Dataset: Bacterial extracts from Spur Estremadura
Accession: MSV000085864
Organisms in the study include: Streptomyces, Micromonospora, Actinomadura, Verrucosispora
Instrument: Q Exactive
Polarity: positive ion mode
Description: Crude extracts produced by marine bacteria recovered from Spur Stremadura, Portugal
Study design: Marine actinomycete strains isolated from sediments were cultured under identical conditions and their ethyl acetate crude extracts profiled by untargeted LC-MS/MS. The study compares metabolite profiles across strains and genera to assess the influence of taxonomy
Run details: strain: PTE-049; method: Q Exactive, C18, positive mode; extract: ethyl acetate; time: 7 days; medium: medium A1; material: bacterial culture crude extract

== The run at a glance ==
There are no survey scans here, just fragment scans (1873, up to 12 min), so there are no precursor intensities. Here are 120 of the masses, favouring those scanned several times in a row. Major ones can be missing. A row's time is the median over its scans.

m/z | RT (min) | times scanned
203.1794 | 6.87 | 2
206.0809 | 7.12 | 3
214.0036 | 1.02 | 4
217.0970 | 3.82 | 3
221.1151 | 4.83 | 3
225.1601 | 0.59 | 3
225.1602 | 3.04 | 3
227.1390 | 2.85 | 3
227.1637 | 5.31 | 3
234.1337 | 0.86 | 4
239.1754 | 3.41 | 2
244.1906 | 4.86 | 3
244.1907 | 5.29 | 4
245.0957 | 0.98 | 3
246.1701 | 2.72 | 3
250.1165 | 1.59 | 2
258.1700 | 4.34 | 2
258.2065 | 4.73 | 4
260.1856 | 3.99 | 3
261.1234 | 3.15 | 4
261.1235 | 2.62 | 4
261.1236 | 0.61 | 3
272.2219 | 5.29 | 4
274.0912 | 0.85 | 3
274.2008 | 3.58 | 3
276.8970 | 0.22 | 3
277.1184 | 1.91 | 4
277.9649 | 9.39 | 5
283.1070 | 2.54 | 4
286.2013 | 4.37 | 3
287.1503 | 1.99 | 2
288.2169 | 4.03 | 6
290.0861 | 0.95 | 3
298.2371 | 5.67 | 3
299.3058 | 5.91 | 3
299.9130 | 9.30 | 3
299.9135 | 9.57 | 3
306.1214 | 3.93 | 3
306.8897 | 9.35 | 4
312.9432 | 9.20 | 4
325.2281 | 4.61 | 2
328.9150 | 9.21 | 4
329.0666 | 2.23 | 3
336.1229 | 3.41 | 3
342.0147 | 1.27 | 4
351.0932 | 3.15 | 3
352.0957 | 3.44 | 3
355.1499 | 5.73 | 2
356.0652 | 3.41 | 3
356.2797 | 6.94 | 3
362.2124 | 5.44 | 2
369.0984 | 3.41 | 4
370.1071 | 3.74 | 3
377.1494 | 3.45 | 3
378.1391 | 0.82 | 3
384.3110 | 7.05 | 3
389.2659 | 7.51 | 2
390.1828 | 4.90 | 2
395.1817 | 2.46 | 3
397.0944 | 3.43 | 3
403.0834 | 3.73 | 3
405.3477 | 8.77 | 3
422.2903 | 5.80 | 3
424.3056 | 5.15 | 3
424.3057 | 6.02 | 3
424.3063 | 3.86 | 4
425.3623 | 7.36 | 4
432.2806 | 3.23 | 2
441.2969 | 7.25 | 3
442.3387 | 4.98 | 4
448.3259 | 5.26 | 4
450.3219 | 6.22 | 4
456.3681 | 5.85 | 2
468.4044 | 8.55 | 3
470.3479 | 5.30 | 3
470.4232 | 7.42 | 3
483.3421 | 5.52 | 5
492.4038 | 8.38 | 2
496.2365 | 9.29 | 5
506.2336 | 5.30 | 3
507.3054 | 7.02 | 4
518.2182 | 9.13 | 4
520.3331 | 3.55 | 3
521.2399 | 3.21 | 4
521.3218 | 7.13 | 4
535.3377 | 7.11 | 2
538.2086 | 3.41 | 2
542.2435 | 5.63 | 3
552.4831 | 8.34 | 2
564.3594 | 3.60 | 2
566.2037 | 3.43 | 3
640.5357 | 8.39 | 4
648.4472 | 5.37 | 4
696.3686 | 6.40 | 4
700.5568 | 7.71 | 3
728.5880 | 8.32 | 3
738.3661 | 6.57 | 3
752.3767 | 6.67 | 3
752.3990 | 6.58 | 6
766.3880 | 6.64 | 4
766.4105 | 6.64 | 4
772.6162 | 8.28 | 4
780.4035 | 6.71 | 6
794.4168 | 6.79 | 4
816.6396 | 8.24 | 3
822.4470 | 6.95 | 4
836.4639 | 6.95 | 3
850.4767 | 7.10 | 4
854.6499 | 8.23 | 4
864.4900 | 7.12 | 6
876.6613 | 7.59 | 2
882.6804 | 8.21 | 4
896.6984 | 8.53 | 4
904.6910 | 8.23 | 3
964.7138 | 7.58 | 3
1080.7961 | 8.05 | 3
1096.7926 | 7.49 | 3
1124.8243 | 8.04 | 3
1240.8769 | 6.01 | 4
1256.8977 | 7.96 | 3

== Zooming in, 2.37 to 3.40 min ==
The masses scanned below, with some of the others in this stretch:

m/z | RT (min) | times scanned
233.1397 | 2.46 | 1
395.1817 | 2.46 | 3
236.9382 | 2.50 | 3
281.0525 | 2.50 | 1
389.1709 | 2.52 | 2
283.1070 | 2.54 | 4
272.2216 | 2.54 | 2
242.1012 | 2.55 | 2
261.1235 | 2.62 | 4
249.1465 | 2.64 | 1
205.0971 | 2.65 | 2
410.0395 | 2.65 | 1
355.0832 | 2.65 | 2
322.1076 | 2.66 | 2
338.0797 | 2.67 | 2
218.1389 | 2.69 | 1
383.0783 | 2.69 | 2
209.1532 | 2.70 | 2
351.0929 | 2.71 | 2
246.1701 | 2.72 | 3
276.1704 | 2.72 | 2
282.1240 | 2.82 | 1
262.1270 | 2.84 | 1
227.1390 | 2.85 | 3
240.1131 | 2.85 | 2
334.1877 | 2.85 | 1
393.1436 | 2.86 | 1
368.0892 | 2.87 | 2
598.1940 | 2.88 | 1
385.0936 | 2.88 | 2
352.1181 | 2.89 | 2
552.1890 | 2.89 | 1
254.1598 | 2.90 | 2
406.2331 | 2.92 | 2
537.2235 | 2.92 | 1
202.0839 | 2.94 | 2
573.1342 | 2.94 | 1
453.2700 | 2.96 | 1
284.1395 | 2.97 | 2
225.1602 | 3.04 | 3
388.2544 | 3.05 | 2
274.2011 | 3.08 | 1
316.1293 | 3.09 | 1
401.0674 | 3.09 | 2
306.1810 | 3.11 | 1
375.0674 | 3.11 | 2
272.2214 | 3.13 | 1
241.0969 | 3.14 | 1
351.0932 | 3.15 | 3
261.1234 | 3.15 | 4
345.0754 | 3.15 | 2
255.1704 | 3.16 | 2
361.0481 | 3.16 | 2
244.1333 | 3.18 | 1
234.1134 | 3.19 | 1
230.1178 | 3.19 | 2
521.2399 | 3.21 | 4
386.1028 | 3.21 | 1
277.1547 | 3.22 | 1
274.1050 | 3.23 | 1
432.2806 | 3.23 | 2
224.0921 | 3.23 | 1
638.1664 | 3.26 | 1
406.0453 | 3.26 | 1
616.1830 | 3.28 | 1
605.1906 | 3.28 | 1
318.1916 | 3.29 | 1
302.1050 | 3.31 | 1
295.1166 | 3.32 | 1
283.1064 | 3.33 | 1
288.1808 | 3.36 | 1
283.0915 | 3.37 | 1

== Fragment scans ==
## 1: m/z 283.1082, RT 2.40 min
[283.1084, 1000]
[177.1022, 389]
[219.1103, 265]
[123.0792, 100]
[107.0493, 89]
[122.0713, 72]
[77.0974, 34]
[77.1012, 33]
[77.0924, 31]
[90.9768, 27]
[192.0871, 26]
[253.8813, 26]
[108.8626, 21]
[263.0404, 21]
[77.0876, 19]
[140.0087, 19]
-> Likely formula C11H20N2O3S ([M+Na]+, ion C11H20N2NaO3S+). Likely class: Carboxylic acids and derivatives. A better scan would help confirm this.
Fragment ions:
107.0493: C7H7O+
177.1022: C10H13N2O+
219.1103: C10H16N2NaO2+ (loss of CH4OS)
283.1084: C11H20N2NaO3S+ precursor

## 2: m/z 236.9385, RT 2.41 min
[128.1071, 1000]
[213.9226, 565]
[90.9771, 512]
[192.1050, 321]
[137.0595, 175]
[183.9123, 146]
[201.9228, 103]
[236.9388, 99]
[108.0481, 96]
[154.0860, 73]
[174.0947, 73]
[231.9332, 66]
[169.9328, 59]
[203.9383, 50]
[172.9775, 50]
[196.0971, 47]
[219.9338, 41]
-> Likely inorganic or metal-containing ion.

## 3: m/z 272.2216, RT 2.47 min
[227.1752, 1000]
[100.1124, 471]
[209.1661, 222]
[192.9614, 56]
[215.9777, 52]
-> Tentative composition C15H30NO3+. A better scan would help confirm this. Some main peaks are unassigned, so the spectrum may be mixed.

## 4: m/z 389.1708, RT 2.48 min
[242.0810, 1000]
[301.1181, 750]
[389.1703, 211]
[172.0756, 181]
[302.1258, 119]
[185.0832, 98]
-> Tentative composition C20H25N2O6+.
Fragment ions:
172.0756: C11H10NO+
242.0810: C14H12NO3+
301.1181: C16H17N2O4+ (loss of C4H8O2)
302.1258: C16H18N2O4+•
389.1703: C20H25N2O6+ precursor

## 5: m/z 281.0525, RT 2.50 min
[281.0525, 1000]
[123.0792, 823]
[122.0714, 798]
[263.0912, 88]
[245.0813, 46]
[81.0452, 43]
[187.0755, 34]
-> By mass alone: 122.0714 C6H8N3+, 81.0452 C4H5N2+. No confident formula. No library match.

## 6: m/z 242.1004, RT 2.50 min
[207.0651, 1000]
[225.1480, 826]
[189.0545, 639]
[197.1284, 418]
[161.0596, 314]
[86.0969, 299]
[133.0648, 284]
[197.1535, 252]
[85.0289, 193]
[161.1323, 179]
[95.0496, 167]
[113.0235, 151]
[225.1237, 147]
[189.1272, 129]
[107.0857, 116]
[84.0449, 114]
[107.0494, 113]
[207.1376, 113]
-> By mass alone: 113.0235 C5H5O3+, 86.0969 C5H12N+, 85.0289 C4H5O2+, 84.0449 C4H6NO+. No confident formula. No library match.

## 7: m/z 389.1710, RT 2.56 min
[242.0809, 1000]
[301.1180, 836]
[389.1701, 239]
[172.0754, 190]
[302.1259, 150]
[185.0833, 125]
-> Tentative composition C20H25N2O6+.
Fragment ions:
172.0754: C11H10NO+
185.0833: C12H11NO+•
242.0809: C14H12NO3+
301.1180: C16H17N2O4+ (loss of C4H8O2)
302.1259: C16H18N2O4+•
389.1701: C20H25N2O6+ precursor

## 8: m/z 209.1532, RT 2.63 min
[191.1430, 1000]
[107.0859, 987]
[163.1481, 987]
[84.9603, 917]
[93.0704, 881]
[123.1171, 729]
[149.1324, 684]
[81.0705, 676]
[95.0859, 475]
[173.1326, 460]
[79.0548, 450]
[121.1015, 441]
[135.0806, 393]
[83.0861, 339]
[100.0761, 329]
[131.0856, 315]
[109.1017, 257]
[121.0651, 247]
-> The ion is C13H21O2+.
Fragment ions:
79.0548: C6H7+
81.0705: C6H9+
83.0861: C6H11+
93.0704: C7H9+
95.0859: C7H11+
107.0859: C8H11+
109.1017: C8H13+
121.0651: C8H9O+ (loss of C5H12O)
121.1015: C9H13+ (loss of C4H8O2)
123.1171: C9H15+ (loss of C4H6O2)
131.0856: C10H11+
135.0806: C9H11O+ (loss of C4H10O)
149.1324: C11H17+ (loss of C2H4O2)
163.1481: C12H19+ (loss of CH2O2)
173.1326: C13H17+ (loss of 2 H2O)
191.1430: C13H19O+ (loss of H2O)

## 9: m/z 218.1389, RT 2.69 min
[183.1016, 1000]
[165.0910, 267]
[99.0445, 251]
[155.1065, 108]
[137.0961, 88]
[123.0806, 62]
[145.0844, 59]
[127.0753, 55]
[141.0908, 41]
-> The ion is C10H20NO4+.
Fragment ions:
99.0445: C5H7O2+
123.0806: C8H11O+
127.0753: C7H11O2+ (loss of C3H9NO2)
137.0961: C9H13O+
141.0908: C8H13O2+ (loss of C2H7NO2)
155.1065: C9H15O2+ (loss of CH5NO2)
165.0910: C10H13O2+ (loss of 2 H2O + NH3)
183.1016: C10H15O3+ (loss of H2O + NH3)

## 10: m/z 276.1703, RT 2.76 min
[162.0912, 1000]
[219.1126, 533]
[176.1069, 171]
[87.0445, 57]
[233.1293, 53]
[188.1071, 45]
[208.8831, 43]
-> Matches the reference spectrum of Physostigmine. Formula C15H21N3O2, ion [M+H]+, structure CN=C(O)Oc1ccc2c(c1)C1(C)CCN(C)C1N2C.
Fragment ions:
162.0912: C10H12NO+
176.1069: C11H14NO+
188.1071: C12H14NO+ (loss of C3H8N2O)
219.1126: C12H15N2O2+ (loss of C3H7N)
233.1293: C13H17N2O2+ (loss of C2H5N)

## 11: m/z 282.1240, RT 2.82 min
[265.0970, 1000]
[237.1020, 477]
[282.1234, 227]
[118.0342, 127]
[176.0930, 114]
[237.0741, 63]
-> Likely formula C16H15N3O2 ([M+H]+, ion C16H16N3O2+).
Fragment ions:
237.1020: C15H13N2O+ (loss of CH3NO)
265.0970: C16H13N2O2+ (loss of NH3)
282.1234: C16H16N3O2+ precursor
Candidates for C16H15N3O2 [M+H]+, with the chance of each:
0.27 O=C1NC(=Cc2c[nH]c3ccccc23)C(=O)N2CCCC12
0.73 something else

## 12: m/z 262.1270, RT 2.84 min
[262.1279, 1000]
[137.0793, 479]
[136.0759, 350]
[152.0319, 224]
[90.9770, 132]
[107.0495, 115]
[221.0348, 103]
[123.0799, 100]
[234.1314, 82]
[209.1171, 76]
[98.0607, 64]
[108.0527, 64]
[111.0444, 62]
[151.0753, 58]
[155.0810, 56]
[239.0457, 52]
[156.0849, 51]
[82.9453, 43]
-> The ion is C14H17N2O3+. What was isolated is the M+1 isotope of that ion.

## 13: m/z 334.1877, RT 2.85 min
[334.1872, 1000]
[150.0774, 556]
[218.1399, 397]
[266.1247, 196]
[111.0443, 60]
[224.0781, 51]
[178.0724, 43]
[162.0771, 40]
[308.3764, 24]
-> Tentative composition C16H24N5O3+.
Fragment ions:
111.0443: C6H7O2+
150.0774: C6H8N5+
162.0771: C7H8N5+
178.0724: C7H8N5O+
218.1399: C11H16N5+
224.0781: C8H10N5O3+
266.1247: C11H16N5O3+ (loss of C5H8)
334.1872: C16H24N5O3+ precursor
Candidates for C16H23N5O3 [M+H]+, with the chance of each:
0.14 Cc1nc(NC2CCCC2)c2ncn(C3CC(O)C(CO)O3)c2n1
0.86 something else

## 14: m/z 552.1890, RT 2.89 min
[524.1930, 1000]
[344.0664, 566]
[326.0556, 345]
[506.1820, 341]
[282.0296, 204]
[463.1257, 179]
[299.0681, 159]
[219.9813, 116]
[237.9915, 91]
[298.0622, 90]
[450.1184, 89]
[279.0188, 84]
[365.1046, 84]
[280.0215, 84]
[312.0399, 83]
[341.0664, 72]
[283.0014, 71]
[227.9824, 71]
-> Losses from the precursor: CO to 524.1930, CH2O2 to 506.1820. No confident formula. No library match.

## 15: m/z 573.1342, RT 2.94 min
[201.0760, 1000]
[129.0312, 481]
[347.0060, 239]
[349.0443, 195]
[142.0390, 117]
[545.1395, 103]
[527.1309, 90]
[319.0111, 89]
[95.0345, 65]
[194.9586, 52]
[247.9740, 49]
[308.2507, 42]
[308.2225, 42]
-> Losses from the precursor: CO to 545.1395. By mass alone: 95.0345 C3H3N4+. No confident formula. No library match.

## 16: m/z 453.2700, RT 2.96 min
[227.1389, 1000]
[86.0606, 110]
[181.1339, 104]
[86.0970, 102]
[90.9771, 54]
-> The ion is C22H37N4O6+. Likely class: Carboxylic acids and derivatives.
Fragment ions:
86.0606: C4H8NO+
86.0970: C5H12N+
181.1339: C10H17N2O+
227.1389: C11H19N2O3+

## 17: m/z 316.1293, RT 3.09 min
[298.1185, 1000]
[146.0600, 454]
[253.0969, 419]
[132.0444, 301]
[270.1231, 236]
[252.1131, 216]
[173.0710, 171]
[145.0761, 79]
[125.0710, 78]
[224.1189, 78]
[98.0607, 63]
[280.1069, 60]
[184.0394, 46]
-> Likely formula C16H17N3O4 ([M+H]+, ion C16H18N3O4+).
Fragment ions:
98.0607: C5H8NO+
125.0710: C6H9N2O+
132.0444: C8H6NO+
145.0761: C9H9N2+
146.0600: C9H8NO+
173.0710: C10H9N2O+
184.0394: C11H6NO2+
224.1189: C14H14N3+ (loss of C2H4O4)
252.1131: C15H14N3O+ (loss of CH2O2 + H2O)
253.0969: C15H13N2O2+ (loss of CH5NO2)
270.1231: C15H16N3O2+ (loss of CH2O2)
280.1069: C16H14N3O2+ (loss of 2 H2O)
298.1185: C16H16N3O3+ (loss of H2O)
Candidates for C16H17N3O4 [M+H]+, with the chance of each:
0.34 Asperochramide D, O=C1NC(CC2(O)C(=O)Nc3ccccc32)C(=O)N2CCCC12
0.03 O=C1C2CC3(O)c4cccc(O)c4NC3N2C(=O)C2CCCN12 (in silico)
0.63 something else

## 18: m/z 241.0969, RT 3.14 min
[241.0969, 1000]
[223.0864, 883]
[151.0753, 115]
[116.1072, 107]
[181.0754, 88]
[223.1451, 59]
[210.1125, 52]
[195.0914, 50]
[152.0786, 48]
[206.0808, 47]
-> Likely formula C14H12N2O2 ([M+H]+, ion C14H13N2O2+).
Fragment ions:
181.0754: C12H9N2+ (loss of C2H4O2)
195.0914: C13H11N2+ (loss of CH2O2)
223.0864: C14H11N2O+ (loss of H2O)
241.0969: C14H13N2O2+ precursor
Candidates for C14H12N2O2 [M+H]+, with the chance of each:
0.43 O=C(O)CCc1nccc2c1[nH]c1ccccc12
0.57 something else

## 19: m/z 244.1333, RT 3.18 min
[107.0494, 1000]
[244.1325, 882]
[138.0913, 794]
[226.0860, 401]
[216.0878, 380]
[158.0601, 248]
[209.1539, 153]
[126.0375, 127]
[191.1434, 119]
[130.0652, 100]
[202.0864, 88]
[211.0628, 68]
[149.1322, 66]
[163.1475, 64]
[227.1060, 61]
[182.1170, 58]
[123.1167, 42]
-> Likely formula C15H17NO2 ([M+H]+, ion C15H18NO2+).
Fragment ions:
107.0494: C7H7O+
123.1167: C9H15+
130.0652: C9H8N+
138.0913: C8H12NO+
158.0601: C10H8NO+ (loss of C5H10O)
202.0864: C12H12NO2+ (loss of C3H6)
227.1060: C15H15O2+ (loss of NH3)
244.1325: C15H18NO2+ precursor

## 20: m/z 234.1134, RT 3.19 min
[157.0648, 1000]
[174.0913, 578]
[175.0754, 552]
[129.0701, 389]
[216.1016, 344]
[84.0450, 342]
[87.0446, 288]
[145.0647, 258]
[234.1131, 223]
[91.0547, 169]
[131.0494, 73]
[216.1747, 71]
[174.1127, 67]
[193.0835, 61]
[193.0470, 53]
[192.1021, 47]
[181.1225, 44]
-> The ion is C13H16NO3+.
Fragment ions:
84.0450: C4H6NO+
87.0446: C4H7O2+
91.0547: C7H7+
129.0701: C10H9+
131.0494: C9H7O+
145.0647: C10H9O+ (loss of C3H7NO2)
157.0648: C11H9O+ (loss of C2H7NO2)
174.0913: C11H12NO+ (loss of C2H4O2)
175.0754: C11H11O2+ (loss of C2H5NO)
192.1021: C11H14NO2+ (loss of C2H2O)
216.1016: C13H14NO2+ (loss of H2O)
234.1131: C13H16NO3+ precursor

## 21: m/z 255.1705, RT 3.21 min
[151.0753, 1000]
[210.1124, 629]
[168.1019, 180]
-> Likely formula C13H19NO3 ([M+NH4]+, ion C13H23N2O3+).
Fragment ions:
151.0753: C9H11O2+
168.1019: C9H14NO2+ (loss of C4H9NO)
210.1124: C11H16NO3+ (loss of C2H7N)
Candidates for C13H19NO3 [M+NH4]+, with the chance of each:
0.15 CCCC(=O)NCCc1ccc(O)c(OC)c1 (in silico)
0.06 COc1cc(CCNC(=O)C(C)C)ccc1O (in silico)
0.79 something else

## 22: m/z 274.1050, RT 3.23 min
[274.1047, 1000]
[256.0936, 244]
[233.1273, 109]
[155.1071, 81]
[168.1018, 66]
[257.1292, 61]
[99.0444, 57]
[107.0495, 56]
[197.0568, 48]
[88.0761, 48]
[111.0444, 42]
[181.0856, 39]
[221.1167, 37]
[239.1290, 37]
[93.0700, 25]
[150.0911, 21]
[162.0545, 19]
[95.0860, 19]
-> Tentative composition C13H17NNaO4+.
Fragment ions:
88.0761: C4H10NO+
93.0700: C7H9+
95.0860: C7H11+
99.0444: C5H7O2+
107.0495: C7H7O+
111.0444: C6H7O2+
150.0911: C9H12NO+
155.1071: C9H15O2+
162.0545: C9H8NO2+
168.1018: C9H14NO2+
181.0856: C10H13O3+ (loss of C3H4NNaO)
197.0568: C11H10NaO2+ (loss of C2H7NO2)
221.1167: C13H17O3+ (loss of NNaO)
256.0936: C13H15NNaO3+ (loss of H2O)
274.1047: C13H17NNaO4+ precursor

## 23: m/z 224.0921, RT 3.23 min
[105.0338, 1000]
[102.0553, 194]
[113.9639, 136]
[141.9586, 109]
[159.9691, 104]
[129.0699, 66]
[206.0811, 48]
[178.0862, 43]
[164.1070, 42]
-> Likely formula C11H13NO4 ([M+H]+, ion C11H14NO4+).
Fragment ions:
102.0553: C4H8NO2+
105.0338: C7H5O+
129.0699: C10H9+ (loss of CH5NO4)
178.0862: C10H12NO2+ (loss of CH2O2)
206.0811: C11H12NO3+ (loss of H2O)
Candidates for C11H13NO4 [M+H]+, with the chance of each:
0.06 4-benzamido-2-hydroxybutanoic acid, O=C(NCCC(O)C(=O)O)c1ccccc1
0.05 2-benzamido-3-hydroxybutanoic acid, CC(O)C(NC(=O)c1ccccc1)C(=O)O
0.89 something else

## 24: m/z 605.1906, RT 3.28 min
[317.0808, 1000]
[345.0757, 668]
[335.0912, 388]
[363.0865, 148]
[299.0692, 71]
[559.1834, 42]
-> Tentative formulas, best first: C35H29N2O8+, score 0.29; C27H33N4O10S+, score 0.20. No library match.

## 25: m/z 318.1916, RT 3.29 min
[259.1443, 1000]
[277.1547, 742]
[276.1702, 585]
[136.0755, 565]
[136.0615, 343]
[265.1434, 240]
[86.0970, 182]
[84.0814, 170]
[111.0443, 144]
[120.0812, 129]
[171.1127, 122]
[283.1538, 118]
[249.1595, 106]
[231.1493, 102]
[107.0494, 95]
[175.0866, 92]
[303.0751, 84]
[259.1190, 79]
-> Losses from the precursor: H2O + NH3 to 283.1538. By mass alone: 111.0443 C6H7O2+, 107.0494 C7H7O+, 86.0970 C5H12N+, 84.0814 C5H10N+. No confident formula. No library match.

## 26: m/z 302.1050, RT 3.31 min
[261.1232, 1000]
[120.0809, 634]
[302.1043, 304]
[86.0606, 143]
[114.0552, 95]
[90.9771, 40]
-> The ion is C12H17N5NaOS+. Another ion of the same compound would help confirm this.

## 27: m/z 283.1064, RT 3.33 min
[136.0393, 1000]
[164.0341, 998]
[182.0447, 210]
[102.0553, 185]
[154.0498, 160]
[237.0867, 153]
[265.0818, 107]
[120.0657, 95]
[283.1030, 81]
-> By mass alone: 154.0498 C7H8NO3+, 120.0657 C4H10NO3+, 102.0553 C4H8NO2+. Tentative formulas, best first: C16H15N2O3+, score 0.18. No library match.

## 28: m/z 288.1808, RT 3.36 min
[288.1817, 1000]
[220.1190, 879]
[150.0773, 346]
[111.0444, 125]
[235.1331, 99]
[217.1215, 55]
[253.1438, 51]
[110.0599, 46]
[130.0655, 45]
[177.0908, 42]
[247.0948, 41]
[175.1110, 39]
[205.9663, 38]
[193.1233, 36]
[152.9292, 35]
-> Losses from the precursor: C5H8 to 220.1190. By mass alone: 150.0773 C6H8N5+, 111.0444 C6H7O2+. No confident formula. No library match.

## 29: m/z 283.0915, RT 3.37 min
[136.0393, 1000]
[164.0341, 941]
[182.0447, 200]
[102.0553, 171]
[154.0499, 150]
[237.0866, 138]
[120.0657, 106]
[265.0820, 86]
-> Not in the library, but it fragments like methyl 2-[(3-formamido-2-hydroxybenzoyl)amino]-3-hydroxybutanoate (COC(=O)C(NC(=O)c1cccc(NC=O)c1O)C(C)O) offset by -14.0157 = -CH2. (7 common, 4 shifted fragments) Formula C12H14N2O6, [M+H]+. Treat the relationship as a lead only.
Fragment ions:
102.0553: C4H8NO2+
120.0657: C4H10NO3+
136.0393: C7H6NO2+
154.0499: C7H8NO3+
164.0341: C8H6NO3+
182.0447: C8H8NO4+
237.0866: C11H13N2O4+ (loss of CH2O2)
265.0820: C12H13N2O5+ (loss of H2O)

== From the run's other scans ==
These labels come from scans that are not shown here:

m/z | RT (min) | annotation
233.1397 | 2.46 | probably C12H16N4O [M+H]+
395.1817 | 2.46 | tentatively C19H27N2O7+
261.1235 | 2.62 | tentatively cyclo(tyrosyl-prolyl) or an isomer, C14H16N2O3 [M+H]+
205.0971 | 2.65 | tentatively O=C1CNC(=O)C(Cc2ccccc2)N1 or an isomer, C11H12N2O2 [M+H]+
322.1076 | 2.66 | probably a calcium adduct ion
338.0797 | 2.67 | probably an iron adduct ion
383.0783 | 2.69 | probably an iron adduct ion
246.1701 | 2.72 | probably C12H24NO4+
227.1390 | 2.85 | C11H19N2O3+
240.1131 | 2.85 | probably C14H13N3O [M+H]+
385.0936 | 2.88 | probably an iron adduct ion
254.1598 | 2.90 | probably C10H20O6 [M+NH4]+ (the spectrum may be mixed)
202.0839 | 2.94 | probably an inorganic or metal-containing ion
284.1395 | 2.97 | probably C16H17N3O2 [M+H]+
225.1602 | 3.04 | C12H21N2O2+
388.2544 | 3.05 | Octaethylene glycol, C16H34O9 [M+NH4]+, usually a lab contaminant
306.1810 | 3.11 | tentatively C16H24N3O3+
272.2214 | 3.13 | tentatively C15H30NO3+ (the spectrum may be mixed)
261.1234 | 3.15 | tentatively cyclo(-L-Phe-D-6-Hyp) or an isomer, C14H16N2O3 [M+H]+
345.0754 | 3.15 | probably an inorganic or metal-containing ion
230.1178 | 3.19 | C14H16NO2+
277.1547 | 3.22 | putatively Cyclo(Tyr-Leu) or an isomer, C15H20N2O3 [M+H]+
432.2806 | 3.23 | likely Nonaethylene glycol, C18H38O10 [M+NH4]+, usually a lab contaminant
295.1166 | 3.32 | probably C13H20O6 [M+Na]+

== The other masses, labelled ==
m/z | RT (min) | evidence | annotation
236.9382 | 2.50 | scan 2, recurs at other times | probably an inorganic or metal-containing ion (perhaps background, or a peak's tail)
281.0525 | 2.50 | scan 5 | not assigned
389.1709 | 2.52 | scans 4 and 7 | tentatively C20H25N2O6+
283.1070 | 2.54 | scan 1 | probably C11H20N2O3S [M+Na]+
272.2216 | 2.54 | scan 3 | tentatively C15H30NO3+ (the spectrum may be mixed)
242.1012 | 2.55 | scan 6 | not assigned
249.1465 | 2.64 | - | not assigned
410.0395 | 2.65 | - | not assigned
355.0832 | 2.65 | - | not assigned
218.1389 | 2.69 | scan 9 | C10H20NO4+
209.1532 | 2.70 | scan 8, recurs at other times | C13H21O2+ (perhaps background, or a peak's tail)
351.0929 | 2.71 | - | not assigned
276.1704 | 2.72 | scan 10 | putatively Physostigmine, C15H21N3O2 [M+H]+
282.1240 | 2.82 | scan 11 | probably C16H15N3O2 [M+H]+
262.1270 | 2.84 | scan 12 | perhaps an isotope peak of C14H17N2O3+
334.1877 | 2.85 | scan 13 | tentatively C16H24N5O3+
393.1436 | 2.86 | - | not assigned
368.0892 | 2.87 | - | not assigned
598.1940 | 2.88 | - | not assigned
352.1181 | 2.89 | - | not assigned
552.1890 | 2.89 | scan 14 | not assigned
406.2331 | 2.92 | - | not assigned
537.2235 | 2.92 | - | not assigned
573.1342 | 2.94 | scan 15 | not assigned
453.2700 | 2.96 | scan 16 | C22H37N4O6+
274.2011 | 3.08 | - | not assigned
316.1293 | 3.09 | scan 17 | probably C16H17N3O4 [M+H]+
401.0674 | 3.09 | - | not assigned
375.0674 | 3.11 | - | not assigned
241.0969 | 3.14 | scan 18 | probably C14H12N2O2 [M+H]+
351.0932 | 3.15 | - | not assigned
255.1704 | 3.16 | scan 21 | probably C13H19NO3 [M+NH4]+
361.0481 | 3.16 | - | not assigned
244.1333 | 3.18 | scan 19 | probably C15H17NO2 [M+H]+
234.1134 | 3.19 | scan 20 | C13H16NO3+
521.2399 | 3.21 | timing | probably [2M+H]+ of the molecule that gives 261.1234 (tentatively cyclo(-L-Phe-D-6-Hyp) or an isomer)
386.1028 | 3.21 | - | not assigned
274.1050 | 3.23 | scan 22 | tentatively C13H17NNaO4+
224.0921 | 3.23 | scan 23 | probably C11H13NO4 [M+H]+
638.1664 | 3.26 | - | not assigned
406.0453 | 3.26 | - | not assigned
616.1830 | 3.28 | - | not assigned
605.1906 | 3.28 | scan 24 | not assigned
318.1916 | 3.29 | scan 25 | not assigned
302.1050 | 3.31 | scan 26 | probably C12H17N5NaOS+
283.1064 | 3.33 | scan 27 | not assigned
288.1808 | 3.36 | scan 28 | not assigned
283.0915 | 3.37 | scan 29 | probably C12H14N2O6 [M+H]+

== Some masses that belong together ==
- At 3.15 min, 2 masses probably come from one molecule, tentatively cyclo(-L-Phe-D-6-Hyp) or an isomer (C14H16N2O3): 261.1234 [M+H]+ and 521.2399 [2M+H]+.